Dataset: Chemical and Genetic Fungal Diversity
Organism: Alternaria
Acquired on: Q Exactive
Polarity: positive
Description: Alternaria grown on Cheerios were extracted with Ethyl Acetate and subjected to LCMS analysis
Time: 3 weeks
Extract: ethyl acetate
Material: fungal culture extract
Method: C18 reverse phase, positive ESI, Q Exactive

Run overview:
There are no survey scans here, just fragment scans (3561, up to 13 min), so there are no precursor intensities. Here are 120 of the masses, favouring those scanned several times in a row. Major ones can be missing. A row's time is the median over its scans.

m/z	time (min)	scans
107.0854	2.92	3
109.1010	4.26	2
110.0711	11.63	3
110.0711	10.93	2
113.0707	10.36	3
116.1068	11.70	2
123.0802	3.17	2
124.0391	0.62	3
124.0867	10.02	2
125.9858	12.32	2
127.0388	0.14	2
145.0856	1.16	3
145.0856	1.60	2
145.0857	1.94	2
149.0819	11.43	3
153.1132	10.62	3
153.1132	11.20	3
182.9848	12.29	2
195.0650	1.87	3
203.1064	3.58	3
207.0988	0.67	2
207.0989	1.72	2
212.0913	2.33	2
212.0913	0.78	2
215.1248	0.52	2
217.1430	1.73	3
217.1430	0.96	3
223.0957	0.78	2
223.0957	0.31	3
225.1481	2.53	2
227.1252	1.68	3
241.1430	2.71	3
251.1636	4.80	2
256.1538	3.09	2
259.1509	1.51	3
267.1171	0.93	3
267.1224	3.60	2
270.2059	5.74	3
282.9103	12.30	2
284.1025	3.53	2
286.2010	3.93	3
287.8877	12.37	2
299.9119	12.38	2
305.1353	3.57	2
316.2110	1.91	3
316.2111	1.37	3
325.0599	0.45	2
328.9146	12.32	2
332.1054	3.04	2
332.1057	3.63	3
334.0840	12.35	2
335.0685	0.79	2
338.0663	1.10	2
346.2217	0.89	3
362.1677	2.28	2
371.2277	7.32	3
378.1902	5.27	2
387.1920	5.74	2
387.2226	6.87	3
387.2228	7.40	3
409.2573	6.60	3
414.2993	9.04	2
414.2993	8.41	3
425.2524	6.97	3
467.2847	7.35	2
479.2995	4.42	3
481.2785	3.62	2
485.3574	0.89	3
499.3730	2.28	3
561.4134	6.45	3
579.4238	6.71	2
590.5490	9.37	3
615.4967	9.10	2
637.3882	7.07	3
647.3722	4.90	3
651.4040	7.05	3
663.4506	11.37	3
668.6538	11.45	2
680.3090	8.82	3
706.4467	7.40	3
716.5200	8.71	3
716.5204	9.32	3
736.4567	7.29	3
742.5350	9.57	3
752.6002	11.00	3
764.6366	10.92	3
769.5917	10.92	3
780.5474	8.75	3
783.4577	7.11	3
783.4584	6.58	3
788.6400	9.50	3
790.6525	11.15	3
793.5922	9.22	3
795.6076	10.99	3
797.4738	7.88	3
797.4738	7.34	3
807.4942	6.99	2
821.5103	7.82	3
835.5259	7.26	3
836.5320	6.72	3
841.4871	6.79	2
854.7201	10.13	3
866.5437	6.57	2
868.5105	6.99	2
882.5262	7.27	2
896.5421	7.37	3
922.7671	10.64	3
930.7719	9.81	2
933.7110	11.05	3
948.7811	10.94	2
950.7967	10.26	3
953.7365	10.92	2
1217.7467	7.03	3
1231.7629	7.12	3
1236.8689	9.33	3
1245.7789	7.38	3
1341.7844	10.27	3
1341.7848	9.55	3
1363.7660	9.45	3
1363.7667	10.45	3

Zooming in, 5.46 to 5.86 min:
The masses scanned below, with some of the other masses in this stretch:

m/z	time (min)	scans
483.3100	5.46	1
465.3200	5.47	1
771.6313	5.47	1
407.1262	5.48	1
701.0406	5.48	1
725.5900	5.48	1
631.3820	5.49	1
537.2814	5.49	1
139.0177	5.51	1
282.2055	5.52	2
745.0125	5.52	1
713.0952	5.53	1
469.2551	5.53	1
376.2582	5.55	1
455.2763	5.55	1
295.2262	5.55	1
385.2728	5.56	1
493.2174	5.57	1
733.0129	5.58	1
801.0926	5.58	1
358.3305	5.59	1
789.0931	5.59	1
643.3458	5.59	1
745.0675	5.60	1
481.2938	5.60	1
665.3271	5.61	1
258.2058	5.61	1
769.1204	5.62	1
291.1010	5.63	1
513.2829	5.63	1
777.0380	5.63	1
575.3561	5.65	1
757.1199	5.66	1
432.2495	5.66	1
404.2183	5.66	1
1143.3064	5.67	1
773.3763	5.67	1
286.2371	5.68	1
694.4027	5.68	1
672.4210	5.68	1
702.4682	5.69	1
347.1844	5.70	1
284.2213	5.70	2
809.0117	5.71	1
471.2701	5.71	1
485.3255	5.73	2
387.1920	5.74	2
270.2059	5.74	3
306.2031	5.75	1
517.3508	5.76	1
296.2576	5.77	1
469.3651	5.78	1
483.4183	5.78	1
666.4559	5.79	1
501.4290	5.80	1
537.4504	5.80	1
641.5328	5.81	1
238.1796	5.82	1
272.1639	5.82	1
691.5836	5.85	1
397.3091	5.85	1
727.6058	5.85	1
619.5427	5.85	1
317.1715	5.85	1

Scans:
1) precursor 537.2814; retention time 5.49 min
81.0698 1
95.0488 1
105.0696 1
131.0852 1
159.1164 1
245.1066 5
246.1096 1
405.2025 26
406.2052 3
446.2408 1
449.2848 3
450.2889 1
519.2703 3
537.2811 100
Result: Likely formula C30H42O7 ([M+Na]+, ion C30H42NaO7+).
Peak assignments: 405.2025: C24H30NaO4+ (loss of C6H12O3); 519.2703: C30H40NaO6+ (loss of H2O); 537.2811: precursor
Chance of each structure for C30H42O7 [M+Na]+: Cucurbitacin I, CC(C)(O)C=CC(=O)C(C)(O)C1C(O)CC2(C)C3CC=C4C(C=C(O)C(=O)C4(C)C)C3(C)C(=O)CC12C (0.21); something else (0.79)

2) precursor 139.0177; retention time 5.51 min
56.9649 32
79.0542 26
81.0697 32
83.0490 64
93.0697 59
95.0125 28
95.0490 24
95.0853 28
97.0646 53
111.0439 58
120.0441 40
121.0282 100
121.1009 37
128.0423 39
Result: Probably not a sample metabolite as such: calcium adduct ion, CaC4H7N2O+. This scan alone may not settle the call.

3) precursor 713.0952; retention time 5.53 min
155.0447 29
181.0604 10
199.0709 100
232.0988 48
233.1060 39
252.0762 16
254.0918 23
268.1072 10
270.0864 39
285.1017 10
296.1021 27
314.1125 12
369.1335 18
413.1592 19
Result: Fragments with one fitting formula: 155.0447 C6H7N2O3+. Ranked ion formulas (unconfirmed): C20H27N8O17P2+ 0.61. If right, neutral C20H26N8O17P2, [M+H]+. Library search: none.

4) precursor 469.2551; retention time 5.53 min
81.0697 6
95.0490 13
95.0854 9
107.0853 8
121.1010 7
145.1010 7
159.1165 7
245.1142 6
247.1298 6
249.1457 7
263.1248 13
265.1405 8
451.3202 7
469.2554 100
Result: Best ion formula, uncertain: C26H38NaO6+.
Peak assignments: 81.0697: C6H9+; 95.0490: C6H7O+; 95.0854: C7H11+; 107.0853: C8H11+; 145.1010: C11H13+; 159.1165: C12H15+; 245.1142: C13H18NaO3+; 247.1298: C13H20NaO3+; 249.1457: C13H22NaO3+; 263.1248: C13H20NaO4+; 265.1405: C13H22NaO4+; 469.2554: precursor

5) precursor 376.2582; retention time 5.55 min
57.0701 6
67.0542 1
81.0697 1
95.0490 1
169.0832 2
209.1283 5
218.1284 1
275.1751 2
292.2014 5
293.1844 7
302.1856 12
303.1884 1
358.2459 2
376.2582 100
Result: Likely CC(C)(C)C(=O)Nc1cc(NC(=O)C(C)(C)C)cc(NC(=O)C(C)(C)C)c1 (C21H33N3O3, [M+H]+).
Peak assignments: 57.0701: C4H9+ (*C(C)(C)C); 67.0542: C5H7+; 81.0697: C6H9+; 95.0490: C6H7O+; 209.1283: C11H17N2O2+ (loss of C10H17NO); 218.1284: C12H16N3O+ (loss of C9H18O2); 275.1751: C16H23N2O2+ (*c1cc(NC(=O)C(C)(C)C)cc(NC(=O)C(C)(C)C)c1); 292.2014: C16H26N3O2+ (*Nc1cc(NC(=O)C(C)(C)C)cc(NC(=O)C(C)(C)C)c1); 293.1844: C16H25N2O3+ (loss of C5H9N); 302.1856: C17H24N3O2+ (loss of C4H10O); 376.2582: precursor
Chance of each structure for C21H33N3O3 [M+H]+: CC(C)(C)C(=O)Nc1cc(NC(=O)C(C)(C)C)cc(NC(=O)C(C)(C)C)c1 (0.74); something else (0.26)

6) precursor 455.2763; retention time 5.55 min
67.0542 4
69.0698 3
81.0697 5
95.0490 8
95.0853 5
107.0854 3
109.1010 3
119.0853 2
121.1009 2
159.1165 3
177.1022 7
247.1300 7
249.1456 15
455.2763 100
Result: Best ion formula, uncertain: C28H39O5+. This scan alone may not settle the call.
Peak assignments: 67.0542: C5H7+; 69.0698: C5H9+; 81.0697: C6H9+; 95.0490: C6H7O+; 95.0853: C7H11+; 107.0854: C8H11+; 109.1010: C8H13+; 119.0853: C9H11+; 159.1165: C12H15+; 455.2763: precursor
Chance of each structure: withanolide B, CC1=C(C)C(=O)OC(C(C)C2CCC3C4C5OC5C5(O)CC=CC(=O)C5(C)C4CCC23C)C1 as [M+H]+ (0.23); Asperflosterol, CC(C)C(C)C(O)C1OC2CC3(O)C4=C(C(=O)C(O)C3(C)C2C1C)C1(C)CCC(O)CC1(O)C=C4 as [M+H-2H2O]+ (0.03); something else (0.74)

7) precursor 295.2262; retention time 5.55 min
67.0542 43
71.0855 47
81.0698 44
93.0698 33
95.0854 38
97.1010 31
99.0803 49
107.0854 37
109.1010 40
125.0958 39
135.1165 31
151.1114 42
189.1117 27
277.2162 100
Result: Tentatively the lipid FA 18:3;O (C18H30O3, [M+H]+).
Peak assignments: 67.0542: C5H7+; 71.0855: C5H11+; 81.0698: C6H9+; 93.0698: C7H9+; 95.0854: C7H11+; 97.1010: C7H13+ (loss of C11H18O3); 99.0803: C6H11O+ (loss of C12H20O2); 107.0854: C8H11+ (loss of C10H20O3); 109.1010: C8H13+ (loss of C10H18O3); 125.0958: C8H13O+ (loss of C10H18O2); 135.1165: C10H15+ (loss of C8H16O3); 151.1114: C10H15O+ (loss of C8H16O2); 277.2162: C18H29O2+ (loss of H2O)

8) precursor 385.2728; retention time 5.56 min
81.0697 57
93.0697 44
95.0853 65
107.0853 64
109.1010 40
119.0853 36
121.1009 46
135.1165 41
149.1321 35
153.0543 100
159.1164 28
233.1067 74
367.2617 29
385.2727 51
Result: Likely terpestacin, CC1=CCC2(C)C(=O)C(O)=C(C(C)CO)C2CC=C(C)C(O)CCC(C)=CCC1 (C25H38O4, [M+H-H2O]+).
Peak assignments: 81.0697: C6H9+; 93.0697: C7H9+; 95.0853: C7H11+; 107.0853: C8H11+; 109.1010: C8H13+; 119.0853: C9H11+; 135.1165: C10H15+; 149.1321: C11H17+; 153.0543: C8H9O3+; 159.1164: C12H15+; 367.2617: C25H35O2+ (loss of H2O); 385.2727: precursor
Chance of each structure for C25H38O4 [M+H-H2O]+: terpestacin, CC1=CCC2(C)C(=O)C(O)=C(C(C)CO)C2CC=C(C)C(O)CCC(C)=CCC1 (0.76); something else (0.24)

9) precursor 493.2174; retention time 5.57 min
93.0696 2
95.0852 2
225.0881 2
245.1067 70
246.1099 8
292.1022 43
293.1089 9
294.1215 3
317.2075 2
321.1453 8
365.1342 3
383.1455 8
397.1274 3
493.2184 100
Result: Best ion formula, uncertain: C27H34NaO7+. Much of the strong signal is not assigned to this ion.

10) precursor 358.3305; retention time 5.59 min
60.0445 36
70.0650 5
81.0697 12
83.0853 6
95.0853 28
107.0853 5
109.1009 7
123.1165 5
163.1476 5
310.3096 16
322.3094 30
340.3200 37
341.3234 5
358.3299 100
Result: Likely formula C21H43NO3 ([M+H]+, ion C21H44NO3+).
Peak assignments: 60.0445: C2H6NO+; 70.0650: C4H8N+; 81.0697: C6H9+; 83.0853: C6H11+; 95.0853: C7H11+; 107.0853: C8H11+; 109.1009: C8H13+; 123.1165: C9H15+; 163.1476: C12H19+; 310.3096: C20H40NO+ (loss of CH4O2); 322.3094: C21H40NO+ (loss of 2 H2O); 340.3200: C21H42NO2+ (loss of H2O); 358.3299: precursor

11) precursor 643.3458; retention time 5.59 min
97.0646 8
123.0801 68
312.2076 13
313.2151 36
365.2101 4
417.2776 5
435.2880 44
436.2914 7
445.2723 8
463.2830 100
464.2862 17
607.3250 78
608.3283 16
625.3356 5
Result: [M+H]+ of C36H50O10; a weak lead is Sodagnitin C, C=C(C1=CC(=O)C(C)(C)O1)C1CC=C(C2CCC3C2(C)CCC2C(C)(C)C(=O)C(OC(=O)CC(C)(O)CC(=O)O)CC23C)C(O)O1 or something close to it.
Peak assignments: 97.0646: C6H9O+; 123.0801: C8H11O+; 312.2076: C21H28O2+•; 313.2151: C21H29O2+; 365.2101: C24H29O3+; 417.2776: C29H37O2+; 435.2880: C29H39O3+; 445.2723: C30H37O3+ (loss of C6H14O7); 463.2830: C30H39O4+ (loss of C6H12O6); 607.3250: C36H47O8+ (loss of 2 H2O); 625.3356: C36H49O9+ (loss of H2O)
Chance of each structure for C36H50O10 [M+H]+: Sodagnitin C, C=C(C1=CC(=O)C(C)(C)O1)C1CC=C(C2CCC3C2(C)CCC2C(C)(C)C(=O)C(OC(=O)CC(C)(O)CC(=O)O)CC23C)C(O)O1 (0.32); something else (0.68)

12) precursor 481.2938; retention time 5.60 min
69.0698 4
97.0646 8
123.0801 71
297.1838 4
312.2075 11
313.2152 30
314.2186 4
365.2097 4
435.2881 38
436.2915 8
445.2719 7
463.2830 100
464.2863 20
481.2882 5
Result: The ion is C30H41O5+.
Peak assignments: 69.0698: C5H9+; 97.0646: C6H9O+; 123.0801: C8H11O+; 297.1838: C20H25O2+ (loss of C10H16O3); 312.2075: C21H28O2+•; 313.2152: C21H29O2+ (loss of C9H12O3); 435.2881: C29H39O3+ (loss of CH2O2); 445.2719: C30H37O3+ (loss of 2 H2O); 463.2830: C30H39O4+ (loss of H2O); 481.2882: precursor

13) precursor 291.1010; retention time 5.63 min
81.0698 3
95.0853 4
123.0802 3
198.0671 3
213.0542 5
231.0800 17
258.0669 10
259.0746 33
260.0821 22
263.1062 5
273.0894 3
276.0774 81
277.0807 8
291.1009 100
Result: The ion is C19H15O3+.
Peak assignments: 213.0542: C13H9O3+ (loss of C6H6); 231.0800: C17H11O+ (loss of C2H4O2); 258.0669: C18H10O2+•; 259.0746: C18H11O2+ (loss of CH4O); 260.0821: C18H12O2+•; 263.1062: C18H15O2+ (loss of CO); 276.0774: C18H12O3+•; 291.1009: precursor

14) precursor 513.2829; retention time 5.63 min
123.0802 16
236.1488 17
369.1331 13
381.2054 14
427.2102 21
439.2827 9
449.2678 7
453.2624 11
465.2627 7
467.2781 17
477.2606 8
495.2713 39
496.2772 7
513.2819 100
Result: Best ion formula, uncertain: C30H41O7+.
Peak assignments: 123.0802: C8H11O+; 369.1331: C21H21O6+ (loss of C9H20O); 381.2054: C24H29O4+ (loss of C6H12O3); 427.2102: C25H31O6+ (loss of C5H10O); 439.2827: C28H39O4+ (loss of C2H2O3); 449.2678: C29H37O4+ (loss of CH2O2 + H2O); 453.2624: C28H37O5+ (loss of C2H4O2); 465.2627: C29H37O5+ (loss of CH4O2); 467.2781: C29H39O5+ (loss of CH2O2); 513.2819: precursor

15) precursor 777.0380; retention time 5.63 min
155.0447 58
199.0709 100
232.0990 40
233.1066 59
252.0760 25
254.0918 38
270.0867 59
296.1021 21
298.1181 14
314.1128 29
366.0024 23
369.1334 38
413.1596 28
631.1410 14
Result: Fragments with one fitting formula: 155.0447 C6H7N2O3+. No formula scored well. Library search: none.

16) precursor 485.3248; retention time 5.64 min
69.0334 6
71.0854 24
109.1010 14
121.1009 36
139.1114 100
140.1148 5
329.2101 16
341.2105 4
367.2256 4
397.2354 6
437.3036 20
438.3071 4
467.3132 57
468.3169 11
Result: The ion is C30H45O5+.
Peak assignments: 69.0334: C4H5O+; 71.0854: C5H11+; 109.1010: C8H13+; 139.1114: C9H15O+; 329.2101: C21H29O3+ (loss of C9H16O2); 397.2354: C25H33O4+ (loss of C5H12O); 437.3036: C29H41O3+ (loss of CH4O2); 467.3132: C30H43O4+ (loss of H2O)

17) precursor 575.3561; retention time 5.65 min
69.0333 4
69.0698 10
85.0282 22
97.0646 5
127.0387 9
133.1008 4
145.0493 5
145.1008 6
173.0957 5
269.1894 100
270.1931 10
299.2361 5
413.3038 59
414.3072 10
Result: The ion is C33H51O8+.
Peak assignments: 69.0333: C4H5O+; 69.0698: C5H9+; 85.0282: C4H5O2+; 97.0646: C6H9O+; 127.0387: C6H7O3+; 133.1008: C10H13+; 145.0493: C6H9O4+; 145.1008: C11H13+; 173.0957: C12H13O+; 269.1894: C19H25O+; 299.2361: C21H31O+; 413.3038: C27H41O3+ (loss of C6H10O5)
Chance of each structure: CC1=C(CCC(C)COC2OC(CO)C(O)C(O)C2O)OC2CC3C4CCC5=CC(=O)CCC5(C)C4CCC3(C)C12 as [M+H]+ (0.08); CC(CCC1(O)OC2CC3C4CCC5=CC(=O)CCC5(C)C4CCC3(C)C2C1C)COC1OC(CO)C(O)C(O)C1O as [M+H-H2O]+ (0.04); something else (0.88)

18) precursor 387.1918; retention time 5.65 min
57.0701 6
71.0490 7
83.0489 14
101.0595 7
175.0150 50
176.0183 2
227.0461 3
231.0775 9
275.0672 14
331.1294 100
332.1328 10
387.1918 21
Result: Losses from the precursor: C4H8 to 331.1294. Fragments with one fitting formula: 101.0595 C5H9O2+, 83.0489 C5H7O+, 71.0490 C4H7O+, 57.0701 C4H9+. Ranked ion formulas (unconfirmed): C19H32O6P+ 0.49. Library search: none.

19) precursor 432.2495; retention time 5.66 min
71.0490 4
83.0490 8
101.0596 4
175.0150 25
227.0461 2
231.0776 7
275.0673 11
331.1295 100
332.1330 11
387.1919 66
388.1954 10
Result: Losses from the precursor: C2H7N to 387.1919. Fragments with one fitting formula: 83.0490 C5H7O+. Ranked ion formulas (unconfirmed): C21H39NO6P+ 0.40. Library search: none.

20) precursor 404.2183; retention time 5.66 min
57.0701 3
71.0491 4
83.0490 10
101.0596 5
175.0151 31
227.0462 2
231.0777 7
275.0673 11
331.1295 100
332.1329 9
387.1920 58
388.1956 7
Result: Likely metal adduct ion.

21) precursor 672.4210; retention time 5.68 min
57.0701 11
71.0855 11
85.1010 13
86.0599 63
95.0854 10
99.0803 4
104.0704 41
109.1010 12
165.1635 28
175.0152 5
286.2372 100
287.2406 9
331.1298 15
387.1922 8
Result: Fragments with one fitting formula: 165.1635 C12H21+, 109.1010 C8H13+, 104.0704 C4H10NO2+, 95.0854 C7H11+, 86.0599 C4H8NO+, 85.1010 C6H13+, 71.0855 C5H11+, 57.0701 C4H9+. Ranked ion formulas (unconfirmed): C37H58N3O8+ 0.22. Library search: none.

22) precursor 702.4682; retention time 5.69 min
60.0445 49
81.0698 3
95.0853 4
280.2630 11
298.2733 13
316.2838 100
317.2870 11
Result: Fragments with one fitting formula: 60.0445 C2H6NO+. Ranked ion formulas (unconfirmed): C36H68N3O8S+ 0.13. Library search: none.

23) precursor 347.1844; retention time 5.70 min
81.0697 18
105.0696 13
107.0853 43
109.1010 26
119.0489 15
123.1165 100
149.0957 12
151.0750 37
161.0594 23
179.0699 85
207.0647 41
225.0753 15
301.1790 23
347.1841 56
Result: The ion is C20H27O5+.
Peak assignments: 81.0697: C6H9+; 105.0696: C8H9+; 107.0853: C8H11+; 109.1010: C8H13+; 119.0489: C8H7O+; 123.1165: C9H15+; 149.0957: C10H13O+ (loss of C10H14O4); 151.0750: C9H11O2+ (loss of C11H16O3); 161.0594: C10H9O2+ (loss of C10H18O3); 179.0699: C10H11O3+ (loss of C10H16O2); 207.0647: C11H11O4+ (loss of C9H16O); 225.0753: C11H13O5+ (loss of C9H14); 301.1790: C19H25O3+ (loss of CH2O2); 347.1841: precursor

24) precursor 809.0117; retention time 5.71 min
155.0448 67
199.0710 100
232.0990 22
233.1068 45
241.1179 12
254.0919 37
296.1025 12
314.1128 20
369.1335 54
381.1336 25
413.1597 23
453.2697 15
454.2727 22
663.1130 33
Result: Fragments with one fitting formula: 155.0448 C6H7N2O3+. No formula scored well. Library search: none.

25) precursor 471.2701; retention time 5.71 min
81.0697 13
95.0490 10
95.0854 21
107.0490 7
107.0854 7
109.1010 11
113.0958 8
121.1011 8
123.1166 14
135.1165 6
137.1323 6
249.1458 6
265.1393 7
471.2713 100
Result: Likely formula C26H40O6 ([M+Na]+, ion C26H40NaO6+).
Peak assignments: 81.0697: C6H9+; 95.0490: C6H7O+; 95.0854: C7H11+; 107.0490: C7H7O+; 107.0854: C8H11+; 109.1010: C8H13+; 113.0958: C7H13O+; 123.1166: C9H15+; 135.1165: C10H15+; 137.1323: C10H17+; 249.1458: C13H22NaO3+; 471.2713: precursor

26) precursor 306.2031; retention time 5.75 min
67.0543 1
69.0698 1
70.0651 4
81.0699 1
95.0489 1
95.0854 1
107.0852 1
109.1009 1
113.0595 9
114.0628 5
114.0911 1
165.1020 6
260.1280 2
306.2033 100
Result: The ion is C16H29NNaO3+. This ion alone may not settle the call.
Peak assignments: 67.0543: C5H7+; 69.0698: C5H9+; 70.0651: C4H8N+; 81.0699: C6H9+; 95.0489: C6H7O+; 95.0854: C7H11+; 107.0852: C8H11+ (loss of C8H18NNaO3); 109.1009: C8H13+ (loss of C8H16NNaO3); 113.0595: C6H9O2+ (loss of C10H20NNaO); 114.0911: C6H12NO+ (loss of C10H17NaO2); 306.2033: precursor

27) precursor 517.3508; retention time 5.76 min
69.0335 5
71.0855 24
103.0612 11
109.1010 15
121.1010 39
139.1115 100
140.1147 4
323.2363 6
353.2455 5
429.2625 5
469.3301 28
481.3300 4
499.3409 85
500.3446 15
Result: The ion is C31H49O6+.
Peak assignments: 69.0335: C4H5O+; 71.0855: C5H11+; 109.1010: C8H13+; 139.1115: C9H15O+; 323.2363: C23H31O+ (loss of C8H18O5); 429.2625: C26H37O5+ (loss of C5H12O); 469.3301: C30H45O4+ (loss of CH4O2); 481.3300: C31H45O4+ (loss of 2 H2O); 499.3409: C31H47O5+ (loss of H2O)

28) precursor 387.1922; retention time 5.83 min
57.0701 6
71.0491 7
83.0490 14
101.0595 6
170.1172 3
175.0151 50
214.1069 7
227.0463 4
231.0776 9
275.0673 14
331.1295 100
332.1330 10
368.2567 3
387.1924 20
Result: Best ion formula, uncertain: C21H27N2O5+.

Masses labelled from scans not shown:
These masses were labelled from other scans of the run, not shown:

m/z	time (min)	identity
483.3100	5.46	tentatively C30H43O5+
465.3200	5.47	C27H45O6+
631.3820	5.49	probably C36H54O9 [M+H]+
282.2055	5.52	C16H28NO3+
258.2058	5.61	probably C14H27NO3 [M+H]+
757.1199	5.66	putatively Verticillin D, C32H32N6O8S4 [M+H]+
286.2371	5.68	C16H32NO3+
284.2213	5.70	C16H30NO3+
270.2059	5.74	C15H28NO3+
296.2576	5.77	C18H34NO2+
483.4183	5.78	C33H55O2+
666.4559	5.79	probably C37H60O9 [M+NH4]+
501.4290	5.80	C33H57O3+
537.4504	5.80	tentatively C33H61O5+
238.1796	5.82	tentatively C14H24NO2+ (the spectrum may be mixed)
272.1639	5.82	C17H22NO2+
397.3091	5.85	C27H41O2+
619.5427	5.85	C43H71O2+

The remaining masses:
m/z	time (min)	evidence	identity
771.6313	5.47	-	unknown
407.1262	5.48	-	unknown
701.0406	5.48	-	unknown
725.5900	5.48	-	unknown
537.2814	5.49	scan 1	probably C30H42O7 [M+Na]+
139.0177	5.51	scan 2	probably a calcium adduct ion
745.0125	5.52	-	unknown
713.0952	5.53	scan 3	unknown
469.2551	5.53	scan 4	tentatively C26H38NaO6+
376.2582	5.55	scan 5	likely CC(C)(C)C(=O)Nc1cc(NC(=O)C(C)(C)C)cc(NC(=O)C(C)(C)C)c1, C21H33N3O3 [M+H]+, usually a lab contaminant
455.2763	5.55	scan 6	tentatively C28H39O5+
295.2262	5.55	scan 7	tentatively FA 18:3;O, C18H30O3 [M+H]+
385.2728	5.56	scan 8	likely terpestacin, C25H38O4 [M+H-H2O]+
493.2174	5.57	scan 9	tentatively C27H34NaO7+ (the spectrum may be mixed)
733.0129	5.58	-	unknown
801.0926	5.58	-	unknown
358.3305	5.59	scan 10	probably C21H43NO3 [M+H]+
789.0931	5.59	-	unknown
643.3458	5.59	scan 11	tentatively Sodagnitin C or an isomer, C36H50O10 [M+H]+
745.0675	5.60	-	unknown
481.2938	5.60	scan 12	C30H41O5+
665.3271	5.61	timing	probably [M+Na]+ of the molecule that gives 643.3458 (tentatively Sodagnitin C or an isomer)
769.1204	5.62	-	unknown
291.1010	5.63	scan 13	C19H15O3+
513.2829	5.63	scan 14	tentatively C30H41O7+
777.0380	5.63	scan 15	unknown
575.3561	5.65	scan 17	C33H51O8+
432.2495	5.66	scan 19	unknown
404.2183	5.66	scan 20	probably a metal adduct ion
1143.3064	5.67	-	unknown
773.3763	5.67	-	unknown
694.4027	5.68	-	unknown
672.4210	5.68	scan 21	unknown
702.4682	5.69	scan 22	unknown
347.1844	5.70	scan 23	C20H27O5+
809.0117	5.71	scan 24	unknown
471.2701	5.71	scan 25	probably C26H40O6 [M+Na]+
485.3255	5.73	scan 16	C30H45O5+
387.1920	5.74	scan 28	tentatively C21H27N2O5+
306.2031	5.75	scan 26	probably C16H29NNaO3+
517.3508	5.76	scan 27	C31H49O6+
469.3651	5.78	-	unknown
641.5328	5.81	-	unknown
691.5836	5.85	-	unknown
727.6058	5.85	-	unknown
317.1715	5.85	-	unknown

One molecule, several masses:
- At 5.59 min, 2 masses probably come from one molecule, tentatively Sodagnitin C or an isomer (C36H50O10): 643.3458 [M+H]+ and 665.3271 [M+Na]+.